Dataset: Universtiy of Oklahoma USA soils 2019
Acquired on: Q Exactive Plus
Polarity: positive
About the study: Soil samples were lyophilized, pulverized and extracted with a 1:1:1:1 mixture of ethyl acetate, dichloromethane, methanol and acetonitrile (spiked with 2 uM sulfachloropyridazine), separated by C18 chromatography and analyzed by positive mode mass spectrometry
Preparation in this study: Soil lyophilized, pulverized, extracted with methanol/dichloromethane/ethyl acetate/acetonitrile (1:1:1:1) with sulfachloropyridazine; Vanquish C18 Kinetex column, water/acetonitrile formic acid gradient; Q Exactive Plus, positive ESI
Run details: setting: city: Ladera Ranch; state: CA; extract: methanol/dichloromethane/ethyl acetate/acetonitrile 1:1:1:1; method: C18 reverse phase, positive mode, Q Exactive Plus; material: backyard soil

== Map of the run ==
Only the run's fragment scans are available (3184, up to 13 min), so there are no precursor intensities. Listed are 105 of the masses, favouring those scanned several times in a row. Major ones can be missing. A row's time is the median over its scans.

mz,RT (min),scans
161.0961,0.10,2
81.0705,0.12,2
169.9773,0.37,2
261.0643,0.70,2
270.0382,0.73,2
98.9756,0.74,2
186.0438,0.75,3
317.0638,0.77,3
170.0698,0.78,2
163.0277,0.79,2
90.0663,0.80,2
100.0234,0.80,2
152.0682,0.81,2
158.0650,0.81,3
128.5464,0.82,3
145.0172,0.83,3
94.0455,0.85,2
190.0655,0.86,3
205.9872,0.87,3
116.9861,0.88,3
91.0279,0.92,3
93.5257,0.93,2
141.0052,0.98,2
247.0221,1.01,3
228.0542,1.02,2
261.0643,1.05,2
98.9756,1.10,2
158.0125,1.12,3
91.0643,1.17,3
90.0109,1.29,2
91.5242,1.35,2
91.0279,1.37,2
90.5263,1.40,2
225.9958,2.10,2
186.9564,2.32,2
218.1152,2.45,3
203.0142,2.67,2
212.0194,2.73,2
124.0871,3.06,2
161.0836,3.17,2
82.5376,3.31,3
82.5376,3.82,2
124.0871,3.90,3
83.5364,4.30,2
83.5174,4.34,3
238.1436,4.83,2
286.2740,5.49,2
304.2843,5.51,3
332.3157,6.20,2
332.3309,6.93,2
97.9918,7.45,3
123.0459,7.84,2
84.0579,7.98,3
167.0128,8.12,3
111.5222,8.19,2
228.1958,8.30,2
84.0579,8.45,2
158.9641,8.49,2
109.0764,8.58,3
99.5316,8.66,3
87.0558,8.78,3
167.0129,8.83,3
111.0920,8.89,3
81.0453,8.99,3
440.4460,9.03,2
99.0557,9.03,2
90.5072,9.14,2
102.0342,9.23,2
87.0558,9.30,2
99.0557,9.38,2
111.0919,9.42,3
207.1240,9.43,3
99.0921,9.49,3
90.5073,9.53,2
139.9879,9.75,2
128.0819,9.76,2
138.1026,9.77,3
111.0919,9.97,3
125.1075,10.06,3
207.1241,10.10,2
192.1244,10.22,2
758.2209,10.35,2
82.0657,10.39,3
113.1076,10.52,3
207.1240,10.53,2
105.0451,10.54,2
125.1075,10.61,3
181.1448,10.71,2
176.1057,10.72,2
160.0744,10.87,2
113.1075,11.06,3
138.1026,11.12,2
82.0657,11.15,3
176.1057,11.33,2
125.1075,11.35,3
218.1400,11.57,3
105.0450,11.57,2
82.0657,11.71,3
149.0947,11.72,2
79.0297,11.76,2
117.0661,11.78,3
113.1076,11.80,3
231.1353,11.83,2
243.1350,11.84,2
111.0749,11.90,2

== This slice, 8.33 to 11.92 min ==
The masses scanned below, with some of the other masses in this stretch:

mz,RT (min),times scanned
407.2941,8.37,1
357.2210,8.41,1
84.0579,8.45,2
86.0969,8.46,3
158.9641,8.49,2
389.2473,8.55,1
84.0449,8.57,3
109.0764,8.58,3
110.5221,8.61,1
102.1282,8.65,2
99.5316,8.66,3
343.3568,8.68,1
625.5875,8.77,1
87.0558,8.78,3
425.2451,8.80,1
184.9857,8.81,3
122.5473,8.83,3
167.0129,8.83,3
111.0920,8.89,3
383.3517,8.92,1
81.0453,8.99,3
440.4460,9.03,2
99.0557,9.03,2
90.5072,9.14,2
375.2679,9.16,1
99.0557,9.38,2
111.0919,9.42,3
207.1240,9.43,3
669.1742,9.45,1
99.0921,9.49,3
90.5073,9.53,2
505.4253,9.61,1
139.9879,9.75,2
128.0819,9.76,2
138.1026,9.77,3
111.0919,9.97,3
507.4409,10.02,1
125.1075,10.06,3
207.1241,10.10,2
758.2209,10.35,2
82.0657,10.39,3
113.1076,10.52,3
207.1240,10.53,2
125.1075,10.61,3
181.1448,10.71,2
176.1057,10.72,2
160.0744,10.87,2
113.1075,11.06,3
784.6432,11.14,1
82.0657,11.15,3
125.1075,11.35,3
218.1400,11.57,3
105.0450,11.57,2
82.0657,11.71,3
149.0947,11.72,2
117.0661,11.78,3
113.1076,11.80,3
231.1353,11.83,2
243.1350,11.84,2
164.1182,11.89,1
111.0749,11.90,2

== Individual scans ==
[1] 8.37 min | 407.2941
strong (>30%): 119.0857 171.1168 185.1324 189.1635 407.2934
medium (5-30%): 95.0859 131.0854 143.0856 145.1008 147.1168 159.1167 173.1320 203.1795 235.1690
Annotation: The ion is C28H39O2+.
Peak formulas, by exact mass: 95.0859 = C7H11+ | 119.0857 = C9H11+ | 131.0854 = C10H11+ | 143.0856 = C11H11+ | 145.1008 = C11H13+ | 147.1168 = C11H15+ | 159.1167 = C12H15+ | 171.1168 = C13H15+ | 173.1320 = C13H17+ | 185.1324 = C14H17+ | 189.1635 = C14H21+ | 203.1795 = C15H23+ | 235.1690 = C15H23O2+ | 407.2934 = C28H39O2+ precursor

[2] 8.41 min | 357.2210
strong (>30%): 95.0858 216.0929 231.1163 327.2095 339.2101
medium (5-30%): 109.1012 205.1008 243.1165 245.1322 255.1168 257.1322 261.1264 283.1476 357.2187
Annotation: Mass differences fit H2O to 339.2101, CH2O to 327.2095. Formula candidates: C26H29O+, score 0.55; C18H33N2O3S+, score 0.45. Under C26H29O+: assigned ions: 339.2101 C26H27+, 327.2095 C25H27+, 283.1476 C22H19+, 261.1264 C19H17O+, 257.1322 C20H17+, 255.1168 C20H15+, 245.1322 C19H17+, 243.1165 C19H15+, 231.1163 C18H15+, 205.1008 C16H13+, 109.1012 C8H13+, 95.0858 C7H11+. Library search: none.

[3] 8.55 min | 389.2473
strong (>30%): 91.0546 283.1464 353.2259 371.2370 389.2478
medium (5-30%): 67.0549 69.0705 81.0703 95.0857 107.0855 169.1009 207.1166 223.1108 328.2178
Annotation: Mass differences fit H2O to 371.2370, 2 H2O to 353.2259. Formula candidates: C27H33O2+, score 0.68; C19H37N2O4S+, score 0.30. Under C27H33O2+: fragments: 371.2370 C27H31O+, 353.2259 C27H29+, 223.1108 C16H15O+, 207.1166 C16H15+, 169.1009 C13H13+, 107.0855 C8H11+, 95.0857 C7H11+, 91.0546 C7H7+, 81.0703 C6H9+, 69.0705 C5H9+, 67.0549 C5H7+. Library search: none.

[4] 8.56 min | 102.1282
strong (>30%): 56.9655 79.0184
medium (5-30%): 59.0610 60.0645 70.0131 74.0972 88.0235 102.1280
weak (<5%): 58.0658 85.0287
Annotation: The ion is C6H16N+. This scan alone may not settle the call. Some main peaks are unassigned, so the spectrum may be mixed.

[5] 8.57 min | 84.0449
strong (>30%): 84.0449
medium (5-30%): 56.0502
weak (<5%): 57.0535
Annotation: Tentative composition C4H6NO+.
Peak formulas, by exact mass: 56.0502 = C3H6N+ | 84.0449 = C4H6NO+ precursor

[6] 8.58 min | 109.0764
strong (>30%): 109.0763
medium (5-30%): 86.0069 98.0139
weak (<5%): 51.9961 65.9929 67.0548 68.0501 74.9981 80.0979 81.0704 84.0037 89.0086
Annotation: The ion is C6H9N2+.

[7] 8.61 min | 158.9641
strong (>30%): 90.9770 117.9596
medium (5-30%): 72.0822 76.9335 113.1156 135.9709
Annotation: Likely salt cluster ion.

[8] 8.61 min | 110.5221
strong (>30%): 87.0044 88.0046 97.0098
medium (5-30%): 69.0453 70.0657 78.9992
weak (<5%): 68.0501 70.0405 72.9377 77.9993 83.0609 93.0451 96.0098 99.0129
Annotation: No confident formula. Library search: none.

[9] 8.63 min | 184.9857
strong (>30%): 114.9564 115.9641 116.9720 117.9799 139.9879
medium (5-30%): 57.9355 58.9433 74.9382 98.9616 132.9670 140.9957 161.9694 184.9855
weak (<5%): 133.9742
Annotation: Likely inorganic or metal-containing ion.

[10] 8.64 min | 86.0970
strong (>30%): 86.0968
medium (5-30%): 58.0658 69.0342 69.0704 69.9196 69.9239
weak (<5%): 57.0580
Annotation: Likely formula C5H11N ([M+H]+, ion C5H12N+).
Peak formulas, by exact mass: 58.0658 = C3H8N+ | 69.0704 = C5H9+ | 86.0968 = C5H12N+ precursor
Chance of each structure for C5H11N [M+H]+: Piperidine, C1CCNCC1: 0.07 | 3-methylbut-3-en-2-amine, C=C(C)C(C)N: 0.06 | 3-methylbut-1-en-1-amine, CC(C)C=CN: 0.04 | 3-methylbutan-1-imine, CC(C)CC=N: 0.04 | Cyclopentylamine, NC1CCCC1: 0.04 | something else: 0.75

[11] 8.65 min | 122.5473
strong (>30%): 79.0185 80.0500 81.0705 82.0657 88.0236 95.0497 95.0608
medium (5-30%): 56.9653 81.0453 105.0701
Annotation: No confident formula. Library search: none.

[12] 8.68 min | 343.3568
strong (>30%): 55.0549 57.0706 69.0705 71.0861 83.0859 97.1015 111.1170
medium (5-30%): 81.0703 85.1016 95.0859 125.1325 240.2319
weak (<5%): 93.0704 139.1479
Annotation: Likely formula C22H46O2 ([M+H]+, ion C22H47O2+). Class: Fatty Acyls.
Peak formulas, by exact mass: 55.0549 = C4H7+ | 57.0706 = C4H9+ | 69.0705 = C5H9+ | 71.0861 = C5H11+ | 81.0703 = C6H9+ | 83.0859 = C6H11+ | 85.1016 = C6H13+ | 95.0859 = C7H11+ | 97.1015 = C7H13+ | 111.1170 = C8H15+ | 125.1325 = C9H17+ | 139.1479 = C10H19+
Chance of each structure for C22H46O2 [M+H]+: 1,22-Docosanediol, OCCCCCCCCCCCCCCCCCCCCCCO: 0.06 | docosane-1,13-diol, CCCCCCCCCC(O)CCCCCCCCCCCCO: 0.05 | CC(O)CCCCCCCCCCCCCCCCCCCCO (in silico): 0.03 | CCCCCCCCCCC(O)CCCCCCCCCCCO (in silico): 0.03 | something else: 0.83

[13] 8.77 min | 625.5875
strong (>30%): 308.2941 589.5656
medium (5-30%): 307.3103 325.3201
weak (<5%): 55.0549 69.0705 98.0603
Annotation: Tentatively CCCCCCC(O)CCCCCCCCCCC(=O)NCCNC(=O)CCCCCCCCCCC(O)CCCCCC or a related isomer (C38H76N2O4, [M+H]+). Class: Fatty Acyls.
Peak formulas, by exact mass: 98.0603 = C5H8NO+ | 307.3103 = C20H39N2+ | 308.2941 = C20H38NO+ | 325.3201 = C20H41N2O+ | 589.5656 = C38H73N2O2+

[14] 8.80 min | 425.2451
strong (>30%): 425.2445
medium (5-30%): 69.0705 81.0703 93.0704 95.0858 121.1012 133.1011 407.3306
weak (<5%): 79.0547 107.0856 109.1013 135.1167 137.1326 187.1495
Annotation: Small ions: 137.1326 C10H17+, 135.1167 C10H15+, 133.1011 C10H13+, 121.1012 C9H13+, 109.1013 C8H13+, 107.0856 C8H11+, 95.0858 C7H11+, 93.0704 C7H9+, 81.0703 C6H9+, 79.0547 C6H7+, 69.0705 C5H9+. No confident formula. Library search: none.

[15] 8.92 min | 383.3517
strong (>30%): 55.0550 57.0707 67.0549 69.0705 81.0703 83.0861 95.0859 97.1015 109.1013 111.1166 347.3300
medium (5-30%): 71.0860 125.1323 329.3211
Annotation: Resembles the [M+H-H2O]+ spectrum of 9,10-Dihydroxystearic acid (CCCCCCCCC(O)C(O)CCCCCCCC(=O)O, m/z 299.2581); the precursor differs by +C6H12. Ion formula C24H47O3+. Reads as C6H12 more (longer chain). The link is tentative.
Peak formulas, by exact mass: 55.0550 = C4H7+ | 57.0707 = C4H9+ | 67.0549 = C5H7+ | 69.0705 = C5H9+ | 71.0860 = C5H11+ | 81.0703 = C6H9+ | 83.0861 = C6H11+ | 95.0859 = C7H11+ | 97.1015 = C7H13+ | 109.1013 = C8H13+ | 111.1166 = C8H15+ | 329.3211 = C24H41+ | 347.3300 = C24H43O+

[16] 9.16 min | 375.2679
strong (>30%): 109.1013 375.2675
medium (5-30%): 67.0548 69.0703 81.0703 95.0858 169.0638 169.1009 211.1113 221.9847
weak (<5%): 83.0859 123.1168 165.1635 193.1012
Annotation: Formula candidates: C27H35O+, score 0.80. Under C27H35O+: assigned ions: 211.1113 C15H15O+, 193.1012 C15H13+, 169.1009 C13H13+, 165.1635 C12H21+, 123.1168 C9H15+, 109.1013 C8H13+, 95.0858 C7H11+, 83.0859 C6H11+, 81.0703 C6H9+, 69.0703 C5H9+, 67.0548 C5H7+. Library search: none.

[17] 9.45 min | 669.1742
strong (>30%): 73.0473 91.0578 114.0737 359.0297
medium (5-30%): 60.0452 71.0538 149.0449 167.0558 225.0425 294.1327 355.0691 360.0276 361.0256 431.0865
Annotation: Likely siloxane background ion.

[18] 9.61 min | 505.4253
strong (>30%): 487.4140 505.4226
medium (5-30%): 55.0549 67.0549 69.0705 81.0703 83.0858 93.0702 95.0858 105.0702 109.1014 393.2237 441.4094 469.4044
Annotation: Tentative composition C32H57O4+.
Peak formulas, by exact mass: 55.0549 = C4H7+ | 67.0549 = C5H7+ | 69.0705 = C5H9+ | 81.0703 = C6H9+ | 83.0858 = C6H11+ | 93.0702 = C7H9+ | 95.0858 = C7H11+ | 105.0702 = C8H9+ | 109.1014 = C8H13+ | 441.4094 = C31H53O+ | 469.4044 = C32H53O2+ | 487.4140 = C32H55O3+ | 505.4226 = C32H57O4+ precursor

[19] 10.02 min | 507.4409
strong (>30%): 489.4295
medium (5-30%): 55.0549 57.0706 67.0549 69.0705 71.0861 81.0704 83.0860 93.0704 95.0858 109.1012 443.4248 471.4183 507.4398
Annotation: The ion is C32H59O4+.
Peak formulas, by exact mass: 55.0549 = C4H7+ | 57.0706 = C4H9+ | 67.0549 = C5H7+ | 69.0705 = C5H9+ | 71.0861 = C5H11+ | 81.0704 = C6H9+ | 83.0860 = C6H11+ | 93.0704 = C7H9+ | 95.0858 = C7H11+ | 109.1012 = C8H13+ | 443.4248 = C31H55O+ | 471.4183 = C32H55O2+ | 489.4295 = C32H57O3+ | 507.4398 = C32H59O4+ precursor

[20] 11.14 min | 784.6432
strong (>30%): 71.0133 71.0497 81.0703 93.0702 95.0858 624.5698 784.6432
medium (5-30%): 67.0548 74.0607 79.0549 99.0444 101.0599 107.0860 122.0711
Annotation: Small ions: 122.0711 C6H8N3+, 107.0860 C8H11+, 95.0858 C7H11+, 93.0702 C7H9+, 81.0703 C6H9+, 79.0549 C6H7+, 74.0607 C3H8NO+, 71.0497 C4H7O+, 71.0133 C3H3O2+, 67.0548 C5H7+. No confident formula. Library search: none.

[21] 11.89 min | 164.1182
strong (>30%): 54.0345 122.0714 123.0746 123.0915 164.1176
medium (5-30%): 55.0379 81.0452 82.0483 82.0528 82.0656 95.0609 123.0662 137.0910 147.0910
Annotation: The ion is C9H14N3+.
Peak formulas, by exact mass: 54.0345 = C3H4N+ | 81.0452 = C4H5N2+ | 82.0656 = C5H8N+ | 95.0609 = C5H7N2+ | 122.0714 = C6H8N3+ | 123.0915 = C7H11N2+ | 147.0910 = C9H11N2+ | 164.1176 = C9H14N3+ precursor

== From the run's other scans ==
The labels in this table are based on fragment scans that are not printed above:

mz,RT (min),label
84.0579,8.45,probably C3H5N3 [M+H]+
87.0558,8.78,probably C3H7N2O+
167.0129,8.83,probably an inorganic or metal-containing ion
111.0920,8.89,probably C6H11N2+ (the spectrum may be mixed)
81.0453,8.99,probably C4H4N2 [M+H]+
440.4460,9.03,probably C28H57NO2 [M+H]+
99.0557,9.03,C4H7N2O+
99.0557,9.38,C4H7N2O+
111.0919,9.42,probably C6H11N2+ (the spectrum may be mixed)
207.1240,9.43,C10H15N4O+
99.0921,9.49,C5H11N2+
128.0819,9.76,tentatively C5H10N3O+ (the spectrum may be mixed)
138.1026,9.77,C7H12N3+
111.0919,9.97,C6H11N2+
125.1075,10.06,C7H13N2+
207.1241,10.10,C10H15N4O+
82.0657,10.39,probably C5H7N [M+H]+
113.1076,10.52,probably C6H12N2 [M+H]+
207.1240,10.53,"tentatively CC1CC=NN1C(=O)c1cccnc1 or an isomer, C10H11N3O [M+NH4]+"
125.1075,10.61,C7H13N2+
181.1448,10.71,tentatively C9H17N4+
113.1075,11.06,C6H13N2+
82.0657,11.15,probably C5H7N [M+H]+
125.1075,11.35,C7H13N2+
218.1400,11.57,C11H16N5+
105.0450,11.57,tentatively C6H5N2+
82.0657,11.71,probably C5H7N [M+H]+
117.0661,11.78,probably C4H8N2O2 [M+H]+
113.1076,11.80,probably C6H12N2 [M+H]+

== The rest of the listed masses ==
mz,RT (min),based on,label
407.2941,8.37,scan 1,C28H39O2+
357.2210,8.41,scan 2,unknown
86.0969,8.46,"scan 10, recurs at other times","probably C5H11N [M+H]+ (perhaps background, or a peak's tail)"
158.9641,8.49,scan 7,probably a salt cluster ion
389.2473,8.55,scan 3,unknown
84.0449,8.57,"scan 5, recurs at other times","tentatively C4H6NO+ (perhaps background, or a peak's tail)"
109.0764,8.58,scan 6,probably C6H9N2+
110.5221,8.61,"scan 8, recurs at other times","unknown (perhaps background, or a peak's tail)"
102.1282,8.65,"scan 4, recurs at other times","probably C6H16N+ (the spectrum may be mixed) (perhaps background, or a peak's tail)"
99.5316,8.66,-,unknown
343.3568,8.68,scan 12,probably C22H46O2 [M+H]+
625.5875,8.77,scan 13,"tentatively CCCCCCC(O)CCCCCCCCCCC(=O)NCCNC(=O)CCCCCCCCCCC(O)CCCCCC or an isomer, C38H76N2O4 [M+H]+, usually a lab contaminant"
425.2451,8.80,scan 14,unknown
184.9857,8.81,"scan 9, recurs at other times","probably an inorganic or metal-containing ion (perhaps background, or a peak's tail)"
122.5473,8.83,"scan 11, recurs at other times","unknown (perhaps background, or a peak's tail)"
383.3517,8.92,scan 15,C24H47O3+
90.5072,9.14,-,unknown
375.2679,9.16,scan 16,unknown
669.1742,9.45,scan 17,probably a siloxane background ion
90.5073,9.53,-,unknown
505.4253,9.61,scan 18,tentatively C32H57O4+
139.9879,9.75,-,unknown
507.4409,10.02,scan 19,C32H59O4+
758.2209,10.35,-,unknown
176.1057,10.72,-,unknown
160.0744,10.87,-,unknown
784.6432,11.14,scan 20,unknown
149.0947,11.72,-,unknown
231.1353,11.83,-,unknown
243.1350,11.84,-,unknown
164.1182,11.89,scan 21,C9H14N3+
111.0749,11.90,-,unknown